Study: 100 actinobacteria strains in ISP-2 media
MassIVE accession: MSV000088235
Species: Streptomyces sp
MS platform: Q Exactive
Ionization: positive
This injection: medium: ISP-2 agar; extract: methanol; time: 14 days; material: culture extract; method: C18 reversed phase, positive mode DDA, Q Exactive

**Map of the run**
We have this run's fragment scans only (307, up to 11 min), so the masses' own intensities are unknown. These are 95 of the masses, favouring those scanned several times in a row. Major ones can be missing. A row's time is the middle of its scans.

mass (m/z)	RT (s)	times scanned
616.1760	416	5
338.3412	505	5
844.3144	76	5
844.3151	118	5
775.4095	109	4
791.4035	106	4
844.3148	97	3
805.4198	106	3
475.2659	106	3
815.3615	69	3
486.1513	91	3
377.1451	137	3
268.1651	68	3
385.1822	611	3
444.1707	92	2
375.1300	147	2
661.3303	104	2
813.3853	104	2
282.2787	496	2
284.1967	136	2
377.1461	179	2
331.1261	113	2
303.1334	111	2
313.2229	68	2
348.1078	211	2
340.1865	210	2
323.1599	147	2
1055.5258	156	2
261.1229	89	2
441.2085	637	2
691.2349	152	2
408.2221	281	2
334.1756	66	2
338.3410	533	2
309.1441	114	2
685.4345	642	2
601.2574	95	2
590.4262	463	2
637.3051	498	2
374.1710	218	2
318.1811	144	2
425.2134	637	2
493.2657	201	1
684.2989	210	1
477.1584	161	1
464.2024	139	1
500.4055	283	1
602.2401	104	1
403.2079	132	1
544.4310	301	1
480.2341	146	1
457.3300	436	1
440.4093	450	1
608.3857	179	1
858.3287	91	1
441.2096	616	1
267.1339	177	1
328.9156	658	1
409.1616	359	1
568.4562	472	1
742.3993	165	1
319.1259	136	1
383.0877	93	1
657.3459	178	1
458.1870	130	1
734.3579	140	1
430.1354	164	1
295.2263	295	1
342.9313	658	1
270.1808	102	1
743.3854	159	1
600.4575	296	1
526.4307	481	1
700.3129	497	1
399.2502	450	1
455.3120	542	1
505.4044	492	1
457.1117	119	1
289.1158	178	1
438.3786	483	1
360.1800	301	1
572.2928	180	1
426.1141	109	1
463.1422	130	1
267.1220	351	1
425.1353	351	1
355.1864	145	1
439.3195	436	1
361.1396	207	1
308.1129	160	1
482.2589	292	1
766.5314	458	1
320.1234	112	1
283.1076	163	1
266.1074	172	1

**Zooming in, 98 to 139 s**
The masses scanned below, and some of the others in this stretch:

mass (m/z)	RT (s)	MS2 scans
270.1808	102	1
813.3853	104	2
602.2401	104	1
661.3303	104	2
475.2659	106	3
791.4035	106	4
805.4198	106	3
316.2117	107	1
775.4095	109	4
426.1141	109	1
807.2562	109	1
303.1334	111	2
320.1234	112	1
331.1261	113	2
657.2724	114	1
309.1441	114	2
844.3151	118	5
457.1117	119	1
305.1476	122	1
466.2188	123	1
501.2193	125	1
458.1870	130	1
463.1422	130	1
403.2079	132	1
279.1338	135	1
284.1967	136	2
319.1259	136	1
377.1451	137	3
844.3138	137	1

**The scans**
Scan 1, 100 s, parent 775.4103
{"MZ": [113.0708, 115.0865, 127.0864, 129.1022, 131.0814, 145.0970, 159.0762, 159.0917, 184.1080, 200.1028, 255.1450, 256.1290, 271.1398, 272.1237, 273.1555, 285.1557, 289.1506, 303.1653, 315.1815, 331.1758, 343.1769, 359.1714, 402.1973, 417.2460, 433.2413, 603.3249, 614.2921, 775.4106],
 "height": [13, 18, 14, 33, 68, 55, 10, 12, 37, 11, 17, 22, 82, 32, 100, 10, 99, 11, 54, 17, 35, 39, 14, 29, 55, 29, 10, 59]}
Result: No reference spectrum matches. Formula: undetermined. Small ions: 159.0917 C10H11N2+, 159.0762 C6H11N2O3+, 145.0970 C6H13N2O2+, 131.0814 C5H11N2O2+, 115.0865 C5H11N2O+, 113.0708 C5H9N2O+.

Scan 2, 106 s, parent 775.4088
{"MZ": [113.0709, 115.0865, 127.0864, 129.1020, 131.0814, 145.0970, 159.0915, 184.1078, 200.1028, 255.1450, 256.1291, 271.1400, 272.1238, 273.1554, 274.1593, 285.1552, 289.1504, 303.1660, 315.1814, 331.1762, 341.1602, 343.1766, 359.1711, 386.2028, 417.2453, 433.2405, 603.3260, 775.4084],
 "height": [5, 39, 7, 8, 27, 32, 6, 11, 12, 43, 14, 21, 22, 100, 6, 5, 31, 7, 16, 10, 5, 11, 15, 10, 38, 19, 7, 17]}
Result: Tentative composition C34H59N6O14+. Another ion of the same compound would help confirm this.
Peak formulas, by exact mass:
775.4084 C34H59N6O14+ precursor
303.1660 C12H23N4O5+
289.1504 C11H21N4O5+
273.1554 C11H21N4O4+
272.1238 C11H18N3O5+
256.1291 C11H18N3O4+
200.1028 C8H14N3O3+
184.1078 C8H14N3O2+
159.0915 C10H11N2+
145.0970 C6H13N2O2+
131.0814 C5H11N2O2+
129.1020 C6H13N2O+
127.0864 C6H11N2O+
115.0865 C5H11N2O+
113.0709 C5H9N2O+

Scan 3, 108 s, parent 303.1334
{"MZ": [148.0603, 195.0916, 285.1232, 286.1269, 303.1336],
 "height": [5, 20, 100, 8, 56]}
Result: The ion is C16H19N2O4+.
Peak formulas, by exact mass:
303.1336 C16H19N2O4+ precursor
285.1232 C16H17N2O3+ loss of H2O
195.0916 C13H11N2+
148.0603 C5H10NO4+
Structure candidates for C16H18N2O4 [M+H]+, most likely first:
Aspergillspin B, OCC(O)C(O)CC(O)c1nccc2c1[nH]c1ccccc12: 39%
something else: 61%

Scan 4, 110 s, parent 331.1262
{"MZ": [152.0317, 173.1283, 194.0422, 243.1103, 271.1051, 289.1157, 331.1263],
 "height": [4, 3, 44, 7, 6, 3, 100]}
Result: Likely formula C15H20N2O5 ([M+Na]+, ion C15H20N2NaO5+).
Peak formulas, by exact mass:
331.1263 C15H20N2NaO5+ precursor
289.1157 C13H18N2NaO4+ loss of C2H2O
271.1051 C13H16N2NaO3+ loss of C2H4O2
243.1103 C12H16N2NaO2+ loss of C3H4O3
194.0422 C7H9NNaO4+
173.1283 C8H17N2O2+
152.0317 C5H7NNaO3+
Structure candidates for C15H20N2O5 [M+Na]+, most likely first:
CC(=O)NC(CCC(=O)O)C(=O)NCCc1ccc(O)cc1: 24%
CC(=O)NC(CCC(=O)NCCc1ccc(O)cc1)C(=O)O (in silico): 9%
something else: 67%

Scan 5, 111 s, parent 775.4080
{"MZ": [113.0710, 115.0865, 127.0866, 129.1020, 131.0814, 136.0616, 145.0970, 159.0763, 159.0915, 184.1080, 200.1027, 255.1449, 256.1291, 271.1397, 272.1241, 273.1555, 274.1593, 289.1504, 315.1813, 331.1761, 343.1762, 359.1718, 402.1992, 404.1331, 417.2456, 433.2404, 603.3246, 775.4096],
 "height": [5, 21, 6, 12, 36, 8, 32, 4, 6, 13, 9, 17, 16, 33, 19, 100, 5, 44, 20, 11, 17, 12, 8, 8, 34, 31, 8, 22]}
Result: Tentative composition C34H59N6O14+. Another ion of the same compound would help confirm this.
Peak formulas, by exact mass:
775.4096 C34H59N6O14+ precursor
404.1331 C20H22NO8+
289.1504 C11H21N4O5+
273.1555 C11H21N4O4+
272.1241 C11H18N3O5+
256.1291 C11H18N3O4+
200.1027 C8H14N3O3+
184.1080 C8H14N3O2+
159.0915 C10H11N2+
159.0763 C6H11N2O3+
145.0970 C6H13N2O2+
136.0616 C5H6N5+
131.0814 C5H11N2O2+
129.1020 C6H13N2O+
127.0866 C6H11N2O+
115.0865 C5H11N2O+
113.0710 C5H9N2O+

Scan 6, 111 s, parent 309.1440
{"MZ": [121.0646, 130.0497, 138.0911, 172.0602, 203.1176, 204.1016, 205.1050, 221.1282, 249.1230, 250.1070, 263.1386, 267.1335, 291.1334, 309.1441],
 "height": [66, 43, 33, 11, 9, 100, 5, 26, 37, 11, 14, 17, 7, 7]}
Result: Comes out with scan 4, and the two masses fit one molecule, C15H20N2O5, as [M+Na]+ there and [M+H]+ here. The ion is then C15H21N2O5+.
Peak formulas, by exact mass:
309.1441 C15H21N2O5+ precursor
291.1334 C15H19N2O4+ loss of H2O
267.1335 C13H19N2O4+ loss of C2H2O
263.1386 C14H19N2O3+ loss of CH2O2
250.1070 C13H16NO4+ loss of C2H5NO
249.1230 C13H17N2O3+ loss of C2H4O2
221.1282 C12H17N2O2+ loss of C3H4O3
204.1016 C12H14NO2+
203.1176 C12H15N2O+
172.0602 C7H10NO4+
138.0911 C8H12NO+
130.0497 C5H8NO3+
121.0646 C8H9O+
Structure candidates for C15H20N2O5 [M+H]+, most likely first:
CC(=O)NC(CCC(=O)NCCc1ccc(O)cc1)C(=O)O (in silico): 15%
CC(=O)NC(CCC(=O)O)C(=O)NCCc1ccc(O)cc1: 9%
something else: 76%

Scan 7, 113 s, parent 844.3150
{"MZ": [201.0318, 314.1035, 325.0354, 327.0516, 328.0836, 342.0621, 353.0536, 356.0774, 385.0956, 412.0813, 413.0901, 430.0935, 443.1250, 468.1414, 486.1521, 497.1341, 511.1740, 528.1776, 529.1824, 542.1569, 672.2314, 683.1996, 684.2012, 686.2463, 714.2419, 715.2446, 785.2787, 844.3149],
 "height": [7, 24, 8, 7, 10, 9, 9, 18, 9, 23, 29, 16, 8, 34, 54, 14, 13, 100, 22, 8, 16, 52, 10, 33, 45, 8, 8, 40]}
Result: Tentative composition C34H50N7O18+. Another ion of the same compound would help confirm this.
Peak formulas, by exact mass:
844.3149 C34H50N7O18+ precursor
714.2419 C24H40N7O18+
686.2463 C23H40N7O17+
683.1996 C23H35N6O18+
542.1569 C17H28N5O15+

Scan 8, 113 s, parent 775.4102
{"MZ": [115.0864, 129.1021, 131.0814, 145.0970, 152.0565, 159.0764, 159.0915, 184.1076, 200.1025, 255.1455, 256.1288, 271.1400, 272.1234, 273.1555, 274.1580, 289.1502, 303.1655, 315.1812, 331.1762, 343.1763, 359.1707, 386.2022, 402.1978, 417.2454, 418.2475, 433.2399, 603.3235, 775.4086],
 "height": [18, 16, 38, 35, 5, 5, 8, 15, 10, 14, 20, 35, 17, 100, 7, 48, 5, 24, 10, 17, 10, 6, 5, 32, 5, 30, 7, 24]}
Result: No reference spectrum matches. Formula: undetermined. Small ions: 159.0915 C10H11N2+, 159.0764 C6H11N2O3+, 145.0970 C6H13N2O2+, 131.0814 C5H11N2O2+, 115.0864 C5H11N2O+.

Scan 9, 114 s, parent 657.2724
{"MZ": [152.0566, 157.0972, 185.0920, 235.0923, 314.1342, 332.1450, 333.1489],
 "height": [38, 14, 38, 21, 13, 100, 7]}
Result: The ion is C27H41N6O13+. Likely class: Peptidomimetics.
Peak formulas, by exact mass:
314.1342 C13H20N3O6+
235.0923 C8H15N2O6+
185.0920 C8H13N2O3+
157.0972 C7H13N2O2+
152.0566 C5H6N5O+

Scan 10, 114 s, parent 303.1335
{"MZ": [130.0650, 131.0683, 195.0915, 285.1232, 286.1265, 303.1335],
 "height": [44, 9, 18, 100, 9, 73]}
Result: The ion is C16H19N2O4+.
Peak formulas, by exact mass:
303.1335 C16H19N2O4+ precursor
285.1232 C16H17N2O3+ loss of H2O
195.0915 C13H11N2+
130.0650 C9H8N+
Structure candidates for C16H18N2O4 [M+H]+, most likely first:
Aspergillspin B, OCC(O)C(O)CC(O)c1nccc2c1[nH]c1ccccc12: 39%
something else: 61%

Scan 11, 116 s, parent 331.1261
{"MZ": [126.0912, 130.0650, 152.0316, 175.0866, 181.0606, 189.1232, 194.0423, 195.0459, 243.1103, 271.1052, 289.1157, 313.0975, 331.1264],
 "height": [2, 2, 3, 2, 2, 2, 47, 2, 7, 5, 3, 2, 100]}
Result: Likely formula C15H20N2O5 ([M+Na]+, ion C15H20N2NaO5+).
Peak formulas, by exact mass:
331.1264 C15H20N2NaO5+ precursor
289.1157 C13H18N2NaO4+ loss of C2H2O
271.1052 C13H16N2NaO3+ loss of C2H4O2
243.1103 C12H16N2NaO2+ loss of C3H4O3
194.0423 C7H9NNaO4+
189.1232 C8H17N2O3+
181.0606 C8H9N2O3+
175.0866 C10H11N2O+
152.0316 C5H7NNaO3+
130.0650 C9H8N+
126.0912 C7H12NO+
Structure candidates for C15H20N2O5 [M+Na]+, most likely first:
CC(=O)NC(CCC(=O)O)C(=O)NCCc1ccc(O)cc1: 24%
CC(=O)NC(CCC(=O)NCCc1ccc(O)cc1)C(=O)O (in silico): 9%
something else: 67%

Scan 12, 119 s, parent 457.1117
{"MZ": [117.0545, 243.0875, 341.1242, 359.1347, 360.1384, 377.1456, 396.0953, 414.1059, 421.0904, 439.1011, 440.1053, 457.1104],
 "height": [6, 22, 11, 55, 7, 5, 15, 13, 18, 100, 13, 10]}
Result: Tentative: flavin mononucleotide (C17H21N4O9P, [M+H]+), OP(=O)(O)OCC(O)C(O)C(O)Cn1c2nc(=O)nc(O)c-2nc2cc(C)c(C)cc21, or a close isomer. Compound class: Nucleosides, nucleotides, and analogues > Flavin nucleotides.
Peak formulas, by exact mass:
457.1104 C17H22N4O9P+ precursor
439.1011 C17H20N4O8P+ loss of H2O
421.0904 C17H18N4O7P+ loss of 2 H2O
396.0953 C16H19N3O7P+ loss of CH3NO2
359.1347 C17H19N4O5+ loss of H3PO4

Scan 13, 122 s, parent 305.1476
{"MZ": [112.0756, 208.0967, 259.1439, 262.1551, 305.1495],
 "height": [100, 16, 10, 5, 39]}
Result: Likely formula C16H20N2O4 ([M+H]+, ion C16H21N2O4+). Likely class: Carboxylic acids and derivatives.
Peak formulas, by exact mass:
305.1495 C16H21N2O4+ precursor
259.1439 C15H19N2O2+ loss of CH2O2
208.0967 C11H14NO3+ loss of C5H7NO
112.0756 C6H10NO+
Structure candidates for C16H20N2O4 [M+H]+, most likely first:
CC(=O)N1CCCC1C(=O)NC(Cc1ccccc1)C(=O)O: 23%
CC(=O)NC(Cc1ccccc1)C(=O)N1CCCC1C(=O)O: 4%
something else: 73%

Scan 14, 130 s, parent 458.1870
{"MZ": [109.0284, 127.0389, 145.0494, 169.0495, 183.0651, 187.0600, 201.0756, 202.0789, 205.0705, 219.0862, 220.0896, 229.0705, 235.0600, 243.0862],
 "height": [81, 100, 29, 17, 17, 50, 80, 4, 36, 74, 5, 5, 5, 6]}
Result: Likely formula C17H28O13 ([M+NH4]+, ion C17H32NO13+).
Peak formulas, by exact mass:
243.0862 C11H15O6+
235.0600 C12H11O5+
229.0705 C10H13O6+
219.0862 C9H15O6+
205.0705 C8H13O6+
201.0756 C9H13O5+
187.0600 C8H11O5+
183.0651 C9H11O4+
169.0495 C8H9O4+
145.0494 C6H9O4+
127.0389 C6H7O3+
109.0284 C6H5O2+

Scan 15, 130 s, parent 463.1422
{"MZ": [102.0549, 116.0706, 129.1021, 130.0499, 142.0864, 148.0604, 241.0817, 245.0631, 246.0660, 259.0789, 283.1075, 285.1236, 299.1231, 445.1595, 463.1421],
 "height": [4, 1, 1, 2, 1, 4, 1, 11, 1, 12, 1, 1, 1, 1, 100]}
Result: Appears at about the same time as scan 14, and the two masses fit one molecule, C17H28O13, as [M+NH4]+ there and [M+Na]+ here. So this ion is probably C17H28NaO13+.
Peak formulas, by exact mass:
463.1421 C17H28NaO13+ precursor
259.0789 C9H16NaO7+
245.0631 C8H14NaO7+

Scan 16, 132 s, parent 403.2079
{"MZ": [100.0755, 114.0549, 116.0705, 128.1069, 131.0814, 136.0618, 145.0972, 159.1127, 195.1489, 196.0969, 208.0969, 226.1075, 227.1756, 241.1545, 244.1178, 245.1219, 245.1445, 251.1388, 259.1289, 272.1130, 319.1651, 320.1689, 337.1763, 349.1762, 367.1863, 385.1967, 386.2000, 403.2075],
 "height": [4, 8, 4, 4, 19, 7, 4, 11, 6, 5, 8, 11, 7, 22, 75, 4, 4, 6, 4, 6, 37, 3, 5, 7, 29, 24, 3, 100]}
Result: Likely formula C18H30N2O8 ([M+H]+, ion C18H31N2O8+). Likely class: Carboxylic acids and derivatives.
Peak formulas, by exact mass:
403.2075 C18H31N2O8+ precursor
385.1967 C18H29N2O7+ loss of H2O
367.1863 C18H27N2O6+ loss of 2 H2O
349.1762 C18H25N2O5+ loss of 3 H2O
337.1763 C17H25N2O5+
319.1651 C17H23N2O4+
272.1130 C12H18NO6+
259.1289 C11H19N2O5+
251.1388 C13H19N2O3+
244.1178 C11H18NO5+
241.1545 C12H21N2O3+
227.1756 C12H23N2O2+
226.1075 C11H16NO4+
208.0969 C11H14NO3+
196.0969 C10H14NO3+
195.1489 C11H19N2O+
159.1127 C7H15N2O2+
145.0972 C6H13N2O2+
131.0814 C5H11N2O2+
128.1069 C7H14NO+
116.0705 C5H10NO2+
114.0549 C5H8NO2+
100.0755 C5H10NO+

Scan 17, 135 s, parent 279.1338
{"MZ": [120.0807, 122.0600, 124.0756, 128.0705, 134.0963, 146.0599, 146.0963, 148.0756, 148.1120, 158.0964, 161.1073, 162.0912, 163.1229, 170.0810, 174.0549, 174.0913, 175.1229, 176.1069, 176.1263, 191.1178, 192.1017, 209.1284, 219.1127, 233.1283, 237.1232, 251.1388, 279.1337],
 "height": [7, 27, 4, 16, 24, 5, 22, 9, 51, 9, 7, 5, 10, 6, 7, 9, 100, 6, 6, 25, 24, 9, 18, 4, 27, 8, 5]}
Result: Likely formula C14H18N2O4 ([M+H]+, ion C14H19N2O4+).
Peak formulas, by exact mass:
279.1337 C14H19N2O4+ precursor
251.1388 C13H19N2O3+ loss of CO
237.1232 C12H17N2O3+ loss of C2H2O
233.1283 C13H17N2O2+ loss of CH2O2
219.1127 C12H15N2O2+ loss of C2H4O2
209.1284 C11H17N2O2+ loss of C3H2O2
192.1017 C11H14NO2+ loss of C3H5NO2
191.1178 C11H15N2O+ loss of C3H4O3
176.1069 C11H14NO+
175.1229 C11H15N2+
174.0913 C11H12NO+
174.0549 C10H8NO2+
170.0810 C8H12NO3+
163.1229 C10H15N2+
162.0912 C10H12NO+
161.1073 C10H13N2+
158.0964 C11H12N+
148.1120 C10H14N+
148.0756 C9H10NO+
146.0963 C10H12N+
146.0599 C9H8NO+
134.0963 C9H12N+
128.0705 C6H10NO2+
124.0756 C7H10NO+
122.0600 C7H8NO+
120.0807 C8H10N+

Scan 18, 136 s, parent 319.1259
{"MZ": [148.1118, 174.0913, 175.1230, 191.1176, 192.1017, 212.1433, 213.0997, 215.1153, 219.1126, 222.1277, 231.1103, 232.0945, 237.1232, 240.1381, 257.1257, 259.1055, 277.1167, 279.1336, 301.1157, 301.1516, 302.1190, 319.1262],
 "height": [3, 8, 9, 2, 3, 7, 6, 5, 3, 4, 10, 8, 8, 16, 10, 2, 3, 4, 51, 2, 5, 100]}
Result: Likely formula C14H20N2O5 ([M+Na]+, ion C14H20N2NaO5+). Likely class: Carboxylic acids and derivatives.
Peak formulas, by exact mass:
319.1262 C14H20N2NaO5+ precursor
301.1157 C14H18N2NaO4+ loss of H2O
279.1336 C14H19N2O4+ loss of HNaO
277.1167 C12H18N2NaO4+ loss of C2H2O
259.1055 C12H16N2NaO3+ loss of C2H4O2
257.1257 C13H18N2NaO2+ loss of CH2O3
237.1232 C12H17N2O3+ loss of C2H3NaO2
232.0945 C11H15NNaO3+ loss of C3H5NO2
231.1103 C11H16N2NaO2+ loss of C3H4O3
219.1126 C12H15N2O2+
215.1153 C11H16N2NaO+
213.0997 C11H14N2NaO+
192.1017 C11H14NO2+
191.1176 C11H15N2O+
175.1230 C11H15N2+
174.0913 C11H12NO+
148.1118 C10H14N+
Structure candidates for C14H20N2O5 [M+Na]+, most likely first:
CC(=O)NC(CCCCn1c(C=O)ccc1CO)C(=O)O (in silico): 16%
CC=CC1CC(C(=O)O)N2C(=O)CC(O)C(NC(C)=O)C12: 7%
CC(=O)NC(CCCC[n+]1cc([O-])ccc1CO)C(=O)O: 3%
something else: 74%

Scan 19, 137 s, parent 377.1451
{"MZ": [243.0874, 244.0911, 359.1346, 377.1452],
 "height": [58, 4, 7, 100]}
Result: Likely Riboflavin, Cc1cc2nc3c(=O)[nH]c(=O)nc-3n(CC(O)C(O)C(O)CO)c2cc1C (C17H20N4O6, [M+H]+). Likely class: Pteridines and derivatives.
Peak formulas, by exact mass:
377.1452 C17H21N4O6+ precursor
359.1346 C17H19N4O5+ loss of H2O
Structure candidates for C17H20N4O6 [M+H]+, most likely first:
Riboflavin, Cc1cc2nc3c(=O)[nH]c(=O)nc-3n(CC(O)C(O)C(O)CO)c2cc1C: 90%
something else: 10%

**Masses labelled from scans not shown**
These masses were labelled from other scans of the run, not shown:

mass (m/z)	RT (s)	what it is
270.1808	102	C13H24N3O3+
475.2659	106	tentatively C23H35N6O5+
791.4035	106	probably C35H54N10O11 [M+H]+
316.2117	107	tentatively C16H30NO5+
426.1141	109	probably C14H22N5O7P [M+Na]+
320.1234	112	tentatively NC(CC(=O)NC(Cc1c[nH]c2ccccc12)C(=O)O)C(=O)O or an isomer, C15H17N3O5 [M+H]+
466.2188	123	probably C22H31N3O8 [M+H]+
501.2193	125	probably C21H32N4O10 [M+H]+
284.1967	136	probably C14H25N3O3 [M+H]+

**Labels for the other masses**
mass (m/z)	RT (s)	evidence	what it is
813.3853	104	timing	probably [M+Na]+ of the molecule that gives 791.4035 (C35H54N10O11)
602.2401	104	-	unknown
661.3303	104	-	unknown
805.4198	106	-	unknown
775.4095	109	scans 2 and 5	tentatively C34H59N6O14+
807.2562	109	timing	probably [2M+H]+ of the molecule that gives 426.1141 (C14H22N5O7P)
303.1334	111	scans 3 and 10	C16H19N2O4+
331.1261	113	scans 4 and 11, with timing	probably [M+Na]+ of the molecule that gives 309.1441 (C15H20N2O5)
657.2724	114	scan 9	C27H41N6O13+
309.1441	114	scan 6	probably C15H20N2O5 [M+H]+
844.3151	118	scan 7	tentatively C34H50N7O18+
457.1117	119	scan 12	tentatively flavin mononucleotide or an isomer, C17H21N4O9P [M+H]+
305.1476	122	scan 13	probably C16H20N2O4 [M+H]+
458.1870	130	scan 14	probably C17H28O13 [M+NH4]+
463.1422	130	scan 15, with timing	probably [M+Na]+ of the molecule that gives 458.1870 (C17H28O13)
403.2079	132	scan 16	probably C18H30N2O8 [M+H]+
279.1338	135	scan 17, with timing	probably [M+H-H2O]+ of the molecule that gives 319.1259 (C14H20N2O5)
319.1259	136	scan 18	probably C14H20N2O5 [M+Na]+
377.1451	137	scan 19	likely Riboflavin, C17H20N4O6 [M+H]+
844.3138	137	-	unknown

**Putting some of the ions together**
- At 106 s, 2 masses probably come from one molecule, C35H54N10O11: 791.4035 [M+H]+ and 813.3853 [M+Na]+.
- At 109 s, 2 masses probably come from one molecule, C14H22N5O7P: 426.1141 [M+Na]+ and 807.2562 [2M+H]+.
- At 114 s, 2 masses probably come from one molecule, C15H20N2O5: 309.1441 [M+H]+ and 331.1261 [M+Na]+.
- At 130 s, 2 masses probably come from one molecule, C17H28O13: 458.1870 [M+NH4]+ and 463.1422 [M+Na]+.
- At 136 s, 2 masses probably come from one molecule, C14H20N2O5: 319.1259 [M+Na]+ and 279.1338 [M+H-H2O]+.